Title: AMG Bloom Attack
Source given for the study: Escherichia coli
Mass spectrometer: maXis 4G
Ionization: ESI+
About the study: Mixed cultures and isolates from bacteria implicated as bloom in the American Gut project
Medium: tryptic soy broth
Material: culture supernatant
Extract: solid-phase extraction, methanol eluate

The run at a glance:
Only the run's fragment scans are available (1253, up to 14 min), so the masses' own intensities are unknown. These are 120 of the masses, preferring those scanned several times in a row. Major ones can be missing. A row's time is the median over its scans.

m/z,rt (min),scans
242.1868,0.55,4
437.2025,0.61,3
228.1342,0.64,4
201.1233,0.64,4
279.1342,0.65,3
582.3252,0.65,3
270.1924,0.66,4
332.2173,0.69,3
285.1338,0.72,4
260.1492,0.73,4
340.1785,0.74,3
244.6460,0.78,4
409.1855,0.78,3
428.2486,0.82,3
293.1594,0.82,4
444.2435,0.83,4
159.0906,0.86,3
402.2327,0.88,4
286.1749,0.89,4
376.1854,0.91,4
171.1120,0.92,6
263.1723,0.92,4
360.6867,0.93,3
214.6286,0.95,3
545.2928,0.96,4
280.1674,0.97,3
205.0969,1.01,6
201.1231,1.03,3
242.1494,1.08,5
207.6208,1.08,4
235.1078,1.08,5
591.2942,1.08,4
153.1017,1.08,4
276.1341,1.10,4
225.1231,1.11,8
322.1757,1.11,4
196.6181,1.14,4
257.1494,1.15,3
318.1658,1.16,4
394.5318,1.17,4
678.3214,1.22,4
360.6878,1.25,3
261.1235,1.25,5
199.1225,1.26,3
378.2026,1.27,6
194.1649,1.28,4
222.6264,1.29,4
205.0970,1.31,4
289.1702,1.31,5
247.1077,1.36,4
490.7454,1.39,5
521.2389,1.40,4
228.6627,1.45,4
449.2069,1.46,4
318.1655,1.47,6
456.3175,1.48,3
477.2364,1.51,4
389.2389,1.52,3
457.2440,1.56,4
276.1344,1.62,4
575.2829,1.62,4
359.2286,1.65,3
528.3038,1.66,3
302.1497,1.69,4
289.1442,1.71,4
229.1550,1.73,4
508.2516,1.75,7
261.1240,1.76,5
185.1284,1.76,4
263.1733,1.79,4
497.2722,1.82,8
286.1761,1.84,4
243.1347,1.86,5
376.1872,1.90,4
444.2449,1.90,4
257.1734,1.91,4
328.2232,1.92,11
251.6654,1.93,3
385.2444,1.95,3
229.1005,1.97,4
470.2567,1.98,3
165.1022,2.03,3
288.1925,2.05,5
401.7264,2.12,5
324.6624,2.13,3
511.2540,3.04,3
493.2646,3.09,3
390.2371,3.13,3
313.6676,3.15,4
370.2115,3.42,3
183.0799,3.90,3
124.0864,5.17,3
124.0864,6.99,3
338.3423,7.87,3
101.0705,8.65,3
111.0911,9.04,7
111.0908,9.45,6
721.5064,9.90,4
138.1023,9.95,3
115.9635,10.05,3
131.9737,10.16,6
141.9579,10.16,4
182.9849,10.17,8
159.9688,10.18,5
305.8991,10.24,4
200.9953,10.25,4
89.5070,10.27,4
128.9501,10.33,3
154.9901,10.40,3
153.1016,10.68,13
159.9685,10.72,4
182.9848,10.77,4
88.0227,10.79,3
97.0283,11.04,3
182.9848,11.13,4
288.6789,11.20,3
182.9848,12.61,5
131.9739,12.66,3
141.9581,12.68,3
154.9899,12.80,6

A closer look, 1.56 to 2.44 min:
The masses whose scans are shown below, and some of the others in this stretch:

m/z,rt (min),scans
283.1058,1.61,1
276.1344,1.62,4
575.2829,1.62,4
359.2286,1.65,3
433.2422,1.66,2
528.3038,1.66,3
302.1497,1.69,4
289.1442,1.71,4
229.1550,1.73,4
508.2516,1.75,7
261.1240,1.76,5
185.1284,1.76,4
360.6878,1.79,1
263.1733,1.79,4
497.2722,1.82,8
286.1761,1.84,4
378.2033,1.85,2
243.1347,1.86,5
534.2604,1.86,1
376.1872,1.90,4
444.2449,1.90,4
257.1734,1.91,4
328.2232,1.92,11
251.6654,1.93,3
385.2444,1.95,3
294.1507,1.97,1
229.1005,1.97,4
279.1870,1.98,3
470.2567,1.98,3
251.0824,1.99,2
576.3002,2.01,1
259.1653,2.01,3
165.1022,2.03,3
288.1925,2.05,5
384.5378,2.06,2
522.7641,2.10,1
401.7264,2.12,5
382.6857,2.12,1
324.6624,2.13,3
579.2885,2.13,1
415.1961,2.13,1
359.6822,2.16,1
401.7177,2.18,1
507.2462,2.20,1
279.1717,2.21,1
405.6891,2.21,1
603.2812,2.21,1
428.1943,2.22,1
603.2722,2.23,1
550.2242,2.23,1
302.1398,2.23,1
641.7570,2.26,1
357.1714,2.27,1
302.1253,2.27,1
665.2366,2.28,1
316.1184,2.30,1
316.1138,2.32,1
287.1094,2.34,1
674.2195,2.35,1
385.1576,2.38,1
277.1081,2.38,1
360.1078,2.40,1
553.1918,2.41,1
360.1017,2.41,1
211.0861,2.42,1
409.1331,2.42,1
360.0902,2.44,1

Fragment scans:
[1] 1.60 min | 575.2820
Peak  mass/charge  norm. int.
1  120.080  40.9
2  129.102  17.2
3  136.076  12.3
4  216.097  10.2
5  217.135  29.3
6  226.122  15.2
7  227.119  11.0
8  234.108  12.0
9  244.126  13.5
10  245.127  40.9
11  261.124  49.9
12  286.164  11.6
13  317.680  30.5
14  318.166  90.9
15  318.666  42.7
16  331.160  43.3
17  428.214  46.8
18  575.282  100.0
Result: Ion C27H39N6O8+, likely [M+H]+ of C27H38N6O8; structure open.
Fragment ions:
  575.282 C27H39N6O8+ precursor
  331.160 C13H23N4O6+
  318.166 C13H24N3O6+
  261.124 C14H17N2O3+
  245.127 C14H17N2O2+
  234.108 C8H16N3O5+
  227.119 C14H15N2O+
  226.122 C15H16NO+
  217.135 C13H17N2O+
  216.097 C8H14N3O4+
  136.076 C8H10NO+
  129.102 C6H13N2O+
  120.080 C8H10N+
Chance of each structure for C27H38N6O8 [M+H]+:
  NC(=O)CCC(NC(=O)C1CCCN1C(=O)C1CCCN1C(=O)C(N)Cc1ccccc1)C(=O)NC(CO)C(=O)O, p=48%
  none of these, p=52%

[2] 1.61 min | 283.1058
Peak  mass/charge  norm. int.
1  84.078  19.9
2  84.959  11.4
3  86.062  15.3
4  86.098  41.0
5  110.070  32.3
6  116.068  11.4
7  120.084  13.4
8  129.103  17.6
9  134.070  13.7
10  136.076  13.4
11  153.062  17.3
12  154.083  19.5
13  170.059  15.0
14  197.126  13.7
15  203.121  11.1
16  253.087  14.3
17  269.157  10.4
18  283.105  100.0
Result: The ion is C14H16N2NaO3+. This ion alone may not settle the call.

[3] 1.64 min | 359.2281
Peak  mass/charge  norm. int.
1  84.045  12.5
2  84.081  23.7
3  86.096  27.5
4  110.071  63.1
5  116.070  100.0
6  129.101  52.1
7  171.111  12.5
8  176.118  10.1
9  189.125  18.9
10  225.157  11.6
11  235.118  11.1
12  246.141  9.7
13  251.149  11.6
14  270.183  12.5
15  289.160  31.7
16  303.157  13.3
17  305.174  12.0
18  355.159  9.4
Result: Tentative composition C16H31N4O5+. This ion alone may not settle the call.
Fragment ions:
  176.118 C10H14N3+
  171.111 C8H15N2O2+
  129.101 C6H13N2O+
  116.070 C5H10NO2+
  110.071 C5H8N3+
  86.096 C5H12N+
  84.081 C5H10N+
  84.045 C4H6NO+

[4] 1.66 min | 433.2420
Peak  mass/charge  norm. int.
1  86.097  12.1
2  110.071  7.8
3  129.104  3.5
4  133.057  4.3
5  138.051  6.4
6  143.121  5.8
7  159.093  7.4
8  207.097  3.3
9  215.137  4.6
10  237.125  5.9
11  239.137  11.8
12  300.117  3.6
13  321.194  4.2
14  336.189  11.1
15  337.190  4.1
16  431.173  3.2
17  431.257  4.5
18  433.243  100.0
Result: Ion C20H34N4NaO5+, likely [M+Na]+ of C20H34N4O5; structure open. This ion alone may not settle the call.
Fragment ions:
  433.243 C20H34N4NaO5+ precursor
  110.071 C5H8N3+
  86.097 C5H12N+

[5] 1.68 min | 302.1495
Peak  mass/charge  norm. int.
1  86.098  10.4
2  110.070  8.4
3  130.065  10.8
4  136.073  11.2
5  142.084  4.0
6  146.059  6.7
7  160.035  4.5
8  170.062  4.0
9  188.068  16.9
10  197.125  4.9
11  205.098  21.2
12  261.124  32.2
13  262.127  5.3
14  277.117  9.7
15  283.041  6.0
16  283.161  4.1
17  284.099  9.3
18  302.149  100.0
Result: Tentative composition C16H20N3O3+. This scan alone may not settle the call.
Fragment ions:
  302.149 C16H20N3O3+ precursor
  261.124 C14H17N2O3+ (C2H3N lost)
  205.098 C11H13N2O2+ (C5H7NO lost)
  146.059 C9H8NO+
  136.073 C3H10N3O3+
  130.065 C9H8N+
  110.070 C5H8N3+

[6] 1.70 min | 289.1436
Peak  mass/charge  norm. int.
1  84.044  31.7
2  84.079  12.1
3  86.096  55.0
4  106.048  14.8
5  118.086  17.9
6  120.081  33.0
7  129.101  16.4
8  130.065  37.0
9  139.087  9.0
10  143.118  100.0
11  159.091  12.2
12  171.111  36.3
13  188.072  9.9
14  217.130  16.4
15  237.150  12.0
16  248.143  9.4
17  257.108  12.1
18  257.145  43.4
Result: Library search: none. Formula: undetermined. Fragments with one fitting formula: 130.065 C9H8N+, 118.086 C5H12NO2+, 86.096 C5H12N+, 84.044 C4H6NO+. Often a marker: 130.065 (indole methylene), 86.096 (leucine or isoleucine immonium), 84.044 (glutamate or glutamine fragment); isomers are possible.

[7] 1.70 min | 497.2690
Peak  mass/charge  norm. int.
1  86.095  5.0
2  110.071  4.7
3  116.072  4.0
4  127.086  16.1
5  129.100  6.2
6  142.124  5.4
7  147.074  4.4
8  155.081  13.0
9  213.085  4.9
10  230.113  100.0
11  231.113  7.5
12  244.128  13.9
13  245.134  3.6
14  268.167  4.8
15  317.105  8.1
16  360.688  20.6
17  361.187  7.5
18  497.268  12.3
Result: [M+H]+ of C22H36N6O7; a weak lead is CCC(C)C(NC(=O)C1CCCN1C(=O)CN)C(=O)N1CCCC1C(=O)NC(CC(N)=O)C(=O)O or something close to it.
Fragment ions:
  497.268 C22H37N6O7+ precursor
  361.187 C18H25N4O4+
  244.128 C10H18N3O4+
  231.113 C13H15N2O2+
  230.113 C9H16N3O4+
  213.085 C9H13N2O4+
  155.081 C7H11N2O2+
  142.124 C8H16NO+
  127.086 C6H11N2O+
  116.072 C5H10NO2+
  110.071 C5H8N3+
  86.095 C5H12N+

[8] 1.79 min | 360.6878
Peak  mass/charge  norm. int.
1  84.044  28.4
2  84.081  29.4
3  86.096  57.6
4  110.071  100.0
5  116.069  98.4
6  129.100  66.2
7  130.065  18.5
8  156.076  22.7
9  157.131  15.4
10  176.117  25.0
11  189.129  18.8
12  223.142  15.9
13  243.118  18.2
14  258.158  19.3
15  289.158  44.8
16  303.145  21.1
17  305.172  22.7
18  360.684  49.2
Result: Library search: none. Formula: undetermined. Fragments with one fitting formula: 130.065 C9H8N+, 116.069 C5H10NO2+, 86.096 C5H12N+, 84.081 C5H10N+. Often a marker: 130.065 (indole methylene), 86.096 (leucine or isoleucine immonium), 84.081 (lysine or pipecolate immonium); isomers are possible.

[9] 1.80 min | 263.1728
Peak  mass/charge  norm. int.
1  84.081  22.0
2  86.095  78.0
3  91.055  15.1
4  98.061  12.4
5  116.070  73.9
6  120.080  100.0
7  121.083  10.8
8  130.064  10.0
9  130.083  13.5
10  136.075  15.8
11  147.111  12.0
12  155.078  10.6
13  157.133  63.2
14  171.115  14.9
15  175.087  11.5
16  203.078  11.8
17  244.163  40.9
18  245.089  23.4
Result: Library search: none. Formula candidates: C15H23N2O2+ 0.10. Fragments with one fitting formula: 147.111 C6H15N2O2+, 116.070 C5H10NO2+, 86.095 C5H12N+, 84.081 C5H10N+. Often a marker: 86.095 (leucine or isoleucine immonium), 84.081 (lysine or pipecolate immonium); isomers are possible.

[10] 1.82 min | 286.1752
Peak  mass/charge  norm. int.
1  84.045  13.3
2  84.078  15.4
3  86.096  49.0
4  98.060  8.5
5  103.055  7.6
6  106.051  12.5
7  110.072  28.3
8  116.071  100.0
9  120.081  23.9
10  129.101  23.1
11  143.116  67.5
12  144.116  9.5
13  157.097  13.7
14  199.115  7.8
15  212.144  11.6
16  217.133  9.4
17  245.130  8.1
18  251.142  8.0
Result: Ion C13H24N3O4+, likely [M+H]+ of C13H23N3O4; structure open. Likely class: Carboxylic acids and derivatives.
Fragment ions:
  157.097 C7H13N2O2+
  143.116 C7H15N2O+
  129.101 C6H13N2O+
  120.081 C8H10N+
  116.071 C5H10NO2+
  106.051 C3H8NO3+
  103.055 C8H7+
  98.060 C5H8NO+
  86.096 C5H12N+
  84.045 C4H6NO+
Chance of each structure for C13H23N3O4 [M+H]+:
  Gly-Leu-Pro, CC(C)CC(NC(=O)CN)C(=O)N1CCCC1C(=O)O, p=26%
  Gly-Ile-Pro, CCC(C)C(NC(=O)CN)C(=O)N1CCCC1C(=O)O, p=11%
  CC(C)CC(N)C(=O)NCC(=O)N1CCCC1C(=O)O, p=5%
  none of these, p=58%

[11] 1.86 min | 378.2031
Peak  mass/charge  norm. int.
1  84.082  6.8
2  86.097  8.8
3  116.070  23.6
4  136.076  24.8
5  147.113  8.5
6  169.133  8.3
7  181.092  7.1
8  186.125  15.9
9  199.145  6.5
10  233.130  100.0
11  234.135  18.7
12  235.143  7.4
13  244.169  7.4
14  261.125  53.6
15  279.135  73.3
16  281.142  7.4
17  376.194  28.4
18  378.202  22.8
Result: Ion C19H28N3O5+, likely [M+H]+ of C19H27N3O5; structure open.
Fragment ions:
  378.202 C19H28N3O5+ precursor
  279.135 C14H19N2O4+ (C5H9NO lost)
  244.169 C16H22NO+
  235.143 C13H19N2O2+
  199.145 C10H19N2O2+
  169.133 C9H17N2O+
  147.113 C6H15N2O2+
  136.076 C8H10NO+
  116.070 C5H10NO2+
  86.097 C5H12N+
  84.082 C5H10N+

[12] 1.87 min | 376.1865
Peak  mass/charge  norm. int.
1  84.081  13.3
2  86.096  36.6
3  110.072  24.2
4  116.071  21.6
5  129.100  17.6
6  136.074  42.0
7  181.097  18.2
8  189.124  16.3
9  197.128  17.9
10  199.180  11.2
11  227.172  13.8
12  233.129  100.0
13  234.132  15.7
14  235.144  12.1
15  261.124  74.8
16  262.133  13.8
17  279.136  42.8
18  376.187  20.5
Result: Tentative composition C19H26N3O5+.
Fragment ions:
  376.187 C19H26N3O5+ precursor
  262.133 C17H16N3+
  261.124 C14H17N2O3+
  235.144 C13H19N2O2+
  233.129 C13H17N2O2+
  197.128 C10H17N2O2+
  189.124 C8H17N2O3+
  181.097 C9H13N2O2+
  136.074 C8H10NO+
  116.071 C5H10NO2+
  86.096 C5H12N+
  84.081 C5H10N+
Chance of each structure for C19H25N3O5 [M+H]+:
  Pro-Tyr-Pro, O=C(NC(Cc1ccc(O)cc1)C(=O)N1CCCC1C(=O)O)C1CCCN1, p=20%
  O=C(NC(Cc1ccccc1O)C(=O)N1CCCC1C(=O)O)C1CCCN1 (in silico), p=4%
  O=C(NC(Cc1cccc(O)c1)C(=O)N1CCCC1C(=O)O)C1CCCN1 (in silico), p=4%
  none of these, p=72%

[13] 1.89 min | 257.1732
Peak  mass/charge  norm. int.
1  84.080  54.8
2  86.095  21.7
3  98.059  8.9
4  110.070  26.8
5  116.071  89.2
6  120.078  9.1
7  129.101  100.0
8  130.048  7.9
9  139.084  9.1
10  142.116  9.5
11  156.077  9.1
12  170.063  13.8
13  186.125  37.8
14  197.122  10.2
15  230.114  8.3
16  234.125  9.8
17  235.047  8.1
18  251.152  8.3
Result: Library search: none. Formula: undetermined. Fragments with one fitting formula: 86.095 C5H12N+, 84.080 C5H10N+. Often a marker: 86.095 (leucine or isoleucine immonium), 84.080 (lysine or pipecolate immonium); isomers are possible.

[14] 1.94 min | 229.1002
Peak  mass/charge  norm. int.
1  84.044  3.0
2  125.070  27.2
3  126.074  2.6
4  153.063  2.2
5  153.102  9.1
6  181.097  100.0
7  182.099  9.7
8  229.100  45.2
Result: [M+H]+ of C10H16N2O2S; a weak lead is cyclo(methionylpropyl), CSCCC1NC(=O)C2CCCN2C1=O or something close to it.
Fragment ions:
  229.100 C10H17N2O2S+ precursor
  181.097 C9H13N2O2+ (CH4S lost)
  153.102 C8H13N2O+ (C2H4OS lost)
  125.070 C6H9N2O+

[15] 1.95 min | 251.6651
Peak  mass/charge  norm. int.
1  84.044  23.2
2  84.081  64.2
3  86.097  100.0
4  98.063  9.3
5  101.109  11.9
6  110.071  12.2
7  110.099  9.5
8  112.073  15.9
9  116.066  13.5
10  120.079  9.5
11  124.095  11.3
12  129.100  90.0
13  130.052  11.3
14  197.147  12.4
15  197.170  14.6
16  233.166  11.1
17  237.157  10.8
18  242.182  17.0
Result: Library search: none. Formula: undetermined.

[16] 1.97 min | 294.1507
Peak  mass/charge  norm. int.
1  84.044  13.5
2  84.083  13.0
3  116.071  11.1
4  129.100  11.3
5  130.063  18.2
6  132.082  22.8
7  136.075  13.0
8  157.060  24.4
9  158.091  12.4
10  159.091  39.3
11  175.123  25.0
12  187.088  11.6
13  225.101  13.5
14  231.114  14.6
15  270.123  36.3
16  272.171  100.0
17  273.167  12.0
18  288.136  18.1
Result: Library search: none. Formula: undetermined. Fragments with one fitting formula: 116.071 C5H10NO2+.

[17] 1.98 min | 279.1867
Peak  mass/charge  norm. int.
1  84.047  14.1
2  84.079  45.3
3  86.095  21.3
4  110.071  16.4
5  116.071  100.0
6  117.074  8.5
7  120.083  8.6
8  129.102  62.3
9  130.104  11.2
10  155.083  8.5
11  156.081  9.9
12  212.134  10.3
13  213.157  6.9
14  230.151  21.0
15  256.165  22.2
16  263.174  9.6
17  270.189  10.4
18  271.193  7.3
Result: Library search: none. Formula: undetermined. Fragments with one fitting formula: 156.081 C11H10N+, 116.071 C5H10NO2+, 86.095 C5H12N+, 84.079 C5H10N+. Often a marker: 86.095 (leucine or isoleucine immonium), 84.079 (lysine or pipecolate immonium); isomers are possible.

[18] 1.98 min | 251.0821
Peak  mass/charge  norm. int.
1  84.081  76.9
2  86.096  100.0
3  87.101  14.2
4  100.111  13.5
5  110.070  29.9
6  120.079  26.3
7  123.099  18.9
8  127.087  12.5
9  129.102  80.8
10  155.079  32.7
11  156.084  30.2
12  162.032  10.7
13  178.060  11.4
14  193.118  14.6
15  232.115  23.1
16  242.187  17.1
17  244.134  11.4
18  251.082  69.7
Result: Comes out with scan 14, and the two masses fit one molecule, C10H16N2O2S, as [M+H]+ there and [M+Na]+ here. That would make the ion C10H16N2NaO2S+.
Fragment ions:
  251.082 C10H16N2NaO2S+ precursor
  156.084 C8H14NS+ (C2H2NNaO2 lost)
  155.079 C5H12N2NaO2+ (C5H4S lost)
  129.102 C6H13N2O+
  127.087 C6H11N2O+
  100.111 C6H14N+
  86.096 C5H12N+
  84.081 C5H10N+

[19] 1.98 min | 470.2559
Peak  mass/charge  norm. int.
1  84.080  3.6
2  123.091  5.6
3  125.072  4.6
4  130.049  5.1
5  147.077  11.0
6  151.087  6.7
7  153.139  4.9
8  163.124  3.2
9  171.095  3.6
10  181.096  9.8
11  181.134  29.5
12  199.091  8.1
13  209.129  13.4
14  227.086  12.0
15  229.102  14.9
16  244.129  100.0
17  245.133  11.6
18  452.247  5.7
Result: Tentative composition C21H36N5O7+. This ion alone may not settle the call.
Fragment ions:
  452.247 C21H34N5O6+ (H2O lost)
  244.129 C10H18N3O4+
  209.129 C11H17N2O2+
  181.134 C10H17N2O+
  181.096 C9H13N2O2+
  153.139 C9H17N2+
  151.087 C8H11N2O+
  147.077 C5H11N2O3+
  130.049 C5H8NO3+
  125.072 C6H9N2O+
  123.091 C7H11N2+

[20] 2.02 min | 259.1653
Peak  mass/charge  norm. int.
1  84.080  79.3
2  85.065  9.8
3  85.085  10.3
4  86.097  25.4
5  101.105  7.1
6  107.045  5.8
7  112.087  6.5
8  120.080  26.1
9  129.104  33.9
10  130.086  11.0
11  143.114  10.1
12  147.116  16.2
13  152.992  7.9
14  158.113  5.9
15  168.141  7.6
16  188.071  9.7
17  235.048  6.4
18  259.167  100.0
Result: Ion C12H23N2O4+, likely [M+H]+ of C12H22N2O4; structure open. Likely class: Carboxylic acids and derivatives.
Fragment ions:
  259.167 C12H23N2O4+ precursor
  147.116 C11H15+
  130.086 C6H12NO2+
  129.104 C6H13N2O+
  120.080 C8H10N+
  107.045 C2H7N2O3+
  101.105 C5H13N2+
  86.097 C5H12N+
  85.065 C5H9O+
  84.080 C5H10N+
Chance of each structure for C12H22N2O4 [M+H]+:
  N6-Cyclopentyloxycarbon-yl-lysine (Cyc), NC(CCCCNC(=O)OC1CCCC1)C(=O)O, p=14%
  none of these, p=86%

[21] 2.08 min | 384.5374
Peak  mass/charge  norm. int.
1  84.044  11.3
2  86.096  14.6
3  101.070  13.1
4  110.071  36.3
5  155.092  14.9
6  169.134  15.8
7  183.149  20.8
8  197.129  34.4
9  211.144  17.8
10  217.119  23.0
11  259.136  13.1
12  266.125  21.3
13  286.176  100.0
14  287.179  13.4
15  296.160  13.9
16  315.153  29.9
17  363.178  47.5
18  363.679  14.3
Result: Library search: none. Formula: undetermined. Fragments with one fitting formula: 101.070 C4H9N2O+, 86.096 C5H12N+.

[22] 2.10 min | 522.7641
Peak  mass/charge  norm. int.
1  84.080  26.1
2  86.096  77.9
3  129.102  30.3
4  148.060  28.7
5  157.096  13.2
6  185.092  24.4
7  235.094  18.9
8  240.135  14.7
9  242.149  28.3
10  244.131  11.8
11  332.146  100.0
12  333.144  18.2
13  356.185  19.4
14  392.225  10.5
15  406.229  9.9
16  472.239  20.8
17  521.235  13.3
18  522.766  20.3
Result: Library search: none. Formula: undetermined. Fragments with one fitting formula: 86.096 C5H12N+, 84.080 C5H10N+. Often a marker: 86.096 (leucine or isoleucine immonium), 84.080 (lysine or pipecolate immonium); isomers are possible.

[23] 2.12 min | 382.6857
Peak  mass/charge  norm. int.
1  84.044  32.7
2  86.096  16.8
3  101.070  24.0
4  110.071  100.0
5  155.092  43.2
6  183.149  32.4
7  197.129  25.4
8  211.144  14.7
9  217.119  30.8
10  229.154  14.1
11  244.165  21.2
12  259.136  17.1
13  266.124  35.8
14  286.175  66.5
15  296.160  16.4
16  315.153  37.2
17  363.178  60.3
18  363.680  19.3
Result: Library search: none. Formula: undetermined. Fragments with one fitting formula: 101.070 C4H9N2O+, 86.096 C5H12N+. Often a marker: 86.096 (leucine or isoleucine immonium); isomers are possible.

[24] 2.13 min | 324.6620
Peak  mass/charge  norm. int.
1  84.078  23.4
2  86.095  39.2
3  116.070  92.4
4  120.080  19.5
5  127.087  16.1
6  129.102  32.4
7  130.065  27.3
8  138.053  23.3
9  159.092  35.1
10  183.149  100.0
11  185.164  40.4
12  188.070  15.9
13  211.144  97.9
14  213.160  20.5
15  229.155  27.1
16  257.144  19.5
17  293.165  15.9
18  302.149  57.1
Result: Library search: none. Formula: undetermined. Fragments with one fitting formula: 116.070 C5H10NO2+, 86.095 C5H12N+. Often a marker: 86.095 (leucine or isoleucine immonium); isomers are possible.

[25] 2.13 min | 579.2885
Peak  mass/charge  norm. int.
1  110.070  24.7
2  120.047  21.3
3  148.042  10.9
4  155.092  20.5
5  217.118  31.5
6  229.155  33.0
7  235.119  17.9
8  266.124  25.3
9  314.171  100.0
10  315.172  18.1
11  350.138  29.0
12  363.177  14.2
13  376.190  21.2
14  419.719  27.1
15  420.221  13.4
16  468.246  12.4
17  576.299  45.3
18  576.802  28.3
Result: Ion C25H39N8O8+, likely [M+H]+ of C25H38N8O8; structure open.
Fragment ions:
  468.246 C21H34N5O7+
  350.138 C10H20N7O7+
  229.155 C11H21N2O3+
  155.092 C6H11N4O+
  110.070 C5H8N3+

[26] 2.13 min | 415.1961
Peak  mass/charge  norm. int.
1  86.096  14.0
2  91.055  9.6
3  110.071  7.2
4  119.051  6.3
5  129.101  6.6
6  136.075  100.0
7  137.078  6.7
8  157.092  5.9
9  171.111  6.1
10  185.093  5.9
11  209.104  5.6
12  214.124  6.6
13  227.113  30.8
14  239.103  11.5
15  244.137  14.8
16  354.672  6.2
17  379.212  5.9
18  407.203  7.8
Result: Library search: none. Formula: undetermined. Fragments with one fitting formula: 91.055 C7H7+, 86.096 C5H12N+.

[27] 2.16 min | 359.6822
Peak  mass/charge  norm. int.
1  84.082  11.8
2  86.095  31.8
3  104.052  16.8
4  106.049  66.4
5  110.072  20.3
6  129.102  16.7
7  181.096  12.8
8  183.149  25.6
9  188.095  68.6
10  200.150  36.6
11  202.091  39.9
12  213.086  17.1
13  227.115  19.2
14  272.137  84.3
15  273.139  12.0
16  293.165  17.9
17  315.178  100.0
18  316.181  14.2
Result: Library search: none. Formula: undetermined. Fragments with one fitting formula: 106.049 C3H8NO3+, 86.095 C5H12N+, 84.082 C5H10N+. Often a marker: 86.095 (leucine or isoleucine immonium); isomers are possible.

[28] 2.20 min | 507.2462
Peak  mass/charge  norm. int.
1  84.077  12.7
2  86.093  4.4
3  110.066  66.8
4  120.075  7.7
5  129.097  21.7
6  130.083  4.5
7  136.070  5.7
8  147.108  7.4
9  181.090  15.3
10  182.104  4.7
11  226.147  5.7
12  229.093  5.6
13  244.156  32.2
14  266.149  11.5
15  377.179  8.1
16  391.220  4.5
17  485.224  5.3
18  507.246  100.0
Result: Tentative composition C22H36N4NaO8+. This ion alone may not settle the call.

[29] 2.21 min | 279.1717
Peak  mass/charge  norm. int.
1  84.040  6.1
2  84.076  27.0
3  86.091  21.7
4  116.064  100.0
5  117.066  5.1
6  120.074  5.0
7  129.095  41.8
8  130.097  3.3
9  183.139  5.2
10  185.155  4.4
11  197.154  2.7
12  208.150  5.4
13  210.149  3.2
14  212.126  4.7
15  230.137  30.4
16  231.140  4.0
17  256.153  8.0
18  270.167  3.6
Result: Tentative composition C15H23N2O3+. This scan alone may not settle the call. Some main peaks are unassigned, so the spectrum may be mixed.

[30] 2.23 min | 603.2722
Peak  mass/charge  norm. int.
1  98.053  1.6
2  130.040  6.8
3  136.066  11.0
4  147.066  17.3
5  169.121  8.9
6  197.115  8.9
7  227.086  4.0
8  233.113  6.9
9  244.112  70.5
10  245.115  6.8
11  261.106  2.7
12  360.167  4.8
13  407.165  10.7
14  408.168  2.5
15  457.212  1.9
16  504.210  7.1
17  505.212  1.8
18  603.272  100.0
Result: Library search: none. Formula candidates: C31H43N2O8S+ 0.09.

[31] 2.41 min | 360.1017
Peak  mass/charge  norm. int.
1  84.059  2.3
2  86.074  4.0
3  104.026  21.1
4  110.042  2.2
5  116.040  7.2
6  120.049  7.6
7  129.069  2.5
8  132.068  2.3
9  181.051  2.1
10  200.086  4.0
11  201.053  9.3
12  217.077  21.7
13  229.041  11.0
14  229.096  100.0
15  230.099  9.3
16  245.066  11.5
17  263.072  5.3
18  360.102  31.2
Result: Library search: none. Formula candidates: C17H18N3O4S+ 0.78. If right, neutral C17H17N3O4S, [M+H]+. Under C17H18N3O4S+: peaks explained: 229.096 C13H13N2O2+, 201.053 C12H9O3+, 120.049 C4H10NOS+.

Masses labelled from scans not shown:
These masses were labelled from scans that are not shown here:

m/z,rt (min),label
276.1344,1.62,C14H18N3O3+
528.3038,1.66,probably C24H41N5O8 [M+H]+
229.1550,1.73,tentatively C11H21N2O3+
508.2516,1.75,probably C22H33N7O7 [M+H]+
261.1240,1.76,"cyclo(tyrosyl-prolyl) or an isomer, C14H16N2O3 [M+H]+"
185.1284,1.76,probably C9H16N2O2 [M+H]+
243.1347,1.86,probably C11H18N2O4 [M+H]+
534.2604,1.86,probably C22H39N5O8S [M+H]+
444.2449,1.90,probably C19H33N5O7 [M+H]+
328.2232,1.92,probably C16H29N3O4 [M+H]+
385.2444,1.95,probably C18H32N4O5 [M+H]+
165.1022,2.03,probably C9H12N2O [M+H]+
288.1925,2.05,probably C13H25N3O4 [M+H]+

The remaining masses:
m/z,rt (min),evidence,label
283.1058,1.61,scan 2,probably C14H16N2NaO3+
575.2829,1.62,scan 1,probably C27H38N6O8 [M+H]+
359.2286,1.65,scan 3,tentatively C16H31N4O5+
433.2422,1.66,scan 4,probably C20H34N4O5 [M+Na]+
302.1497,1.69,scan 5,tentatively C16H20N3O3+
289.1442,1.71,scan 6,unknown
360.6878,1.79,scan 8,unknown
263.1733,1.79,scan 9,unknown
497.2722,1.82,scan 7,"tentatively CCC(C)C(NC(=O)C1CCCN1C(=O)CN)C(=O)N1CCCC1C(=O)NC(CC(N)=O)C(=O)O or an isomer, C22H36N6O7 [M+H]+"
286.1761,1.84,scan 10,probably C13H23N3O4 [M+H]+
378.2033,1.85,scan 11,probably C19H27N3O5 [M+H]+
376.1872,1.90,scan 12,tentatively C19H26N3O5+
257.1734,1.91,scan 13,unknown
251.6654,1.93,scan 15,unknown
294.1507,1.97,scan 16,unknown
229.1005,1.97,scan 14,"tentatively cyclo(methionylpropyl) or an isomer, C10H16N2O2S [M+H]+"
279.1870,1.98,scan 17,unknown
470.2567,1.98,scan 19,tentatively C21H36N5O7+
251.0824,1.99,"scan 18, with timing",probably [M+Na]+ of the molecule that gives 229.1005 (tentatively cyclo(methionylpropyl) or an isomer)
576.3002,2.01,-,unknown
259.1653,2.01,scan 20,probably C12H22N2O4 [M+H]+
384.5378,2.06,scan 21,unknown
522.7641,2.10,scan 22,unknown
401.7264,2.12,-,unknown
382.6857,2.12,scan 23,unknown
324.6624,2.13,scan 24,unknown
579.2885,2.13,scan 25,probably C25H38N8O8 [M+H]+
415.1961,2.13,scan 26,unknown
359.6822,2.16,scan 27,unknown
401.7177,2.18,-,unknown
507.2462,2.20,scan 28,tentatively C22H36N4NaO8+
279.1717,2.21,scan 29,tentatively C15H23N2O3+ (the spectrum may be mixed)
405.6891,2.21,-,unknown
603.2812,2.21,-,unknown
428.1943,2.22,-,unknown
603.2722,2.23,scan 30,unknown
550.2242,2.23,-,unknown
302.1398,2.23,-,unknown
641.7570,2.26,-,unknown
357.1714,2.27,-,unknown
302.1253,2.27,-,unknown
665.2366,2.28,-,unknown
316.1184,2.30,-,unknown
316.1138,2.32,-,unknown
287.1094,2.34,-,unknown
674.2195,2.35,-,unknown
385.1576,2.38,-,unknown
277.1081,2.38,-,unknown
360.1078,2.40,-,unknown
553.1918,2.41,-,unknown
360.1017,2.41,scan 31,unknown
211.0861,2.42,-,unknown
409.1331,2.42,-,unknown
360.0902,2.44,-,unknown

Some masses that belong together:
- At 1.97 min, 2 masses probably come from one molecule, tentatively cyclo(methionylpropyl) or an isomer (C10H16N2O2S): 229.1005 [M+H]+ and 251.0824 [M+Na]+.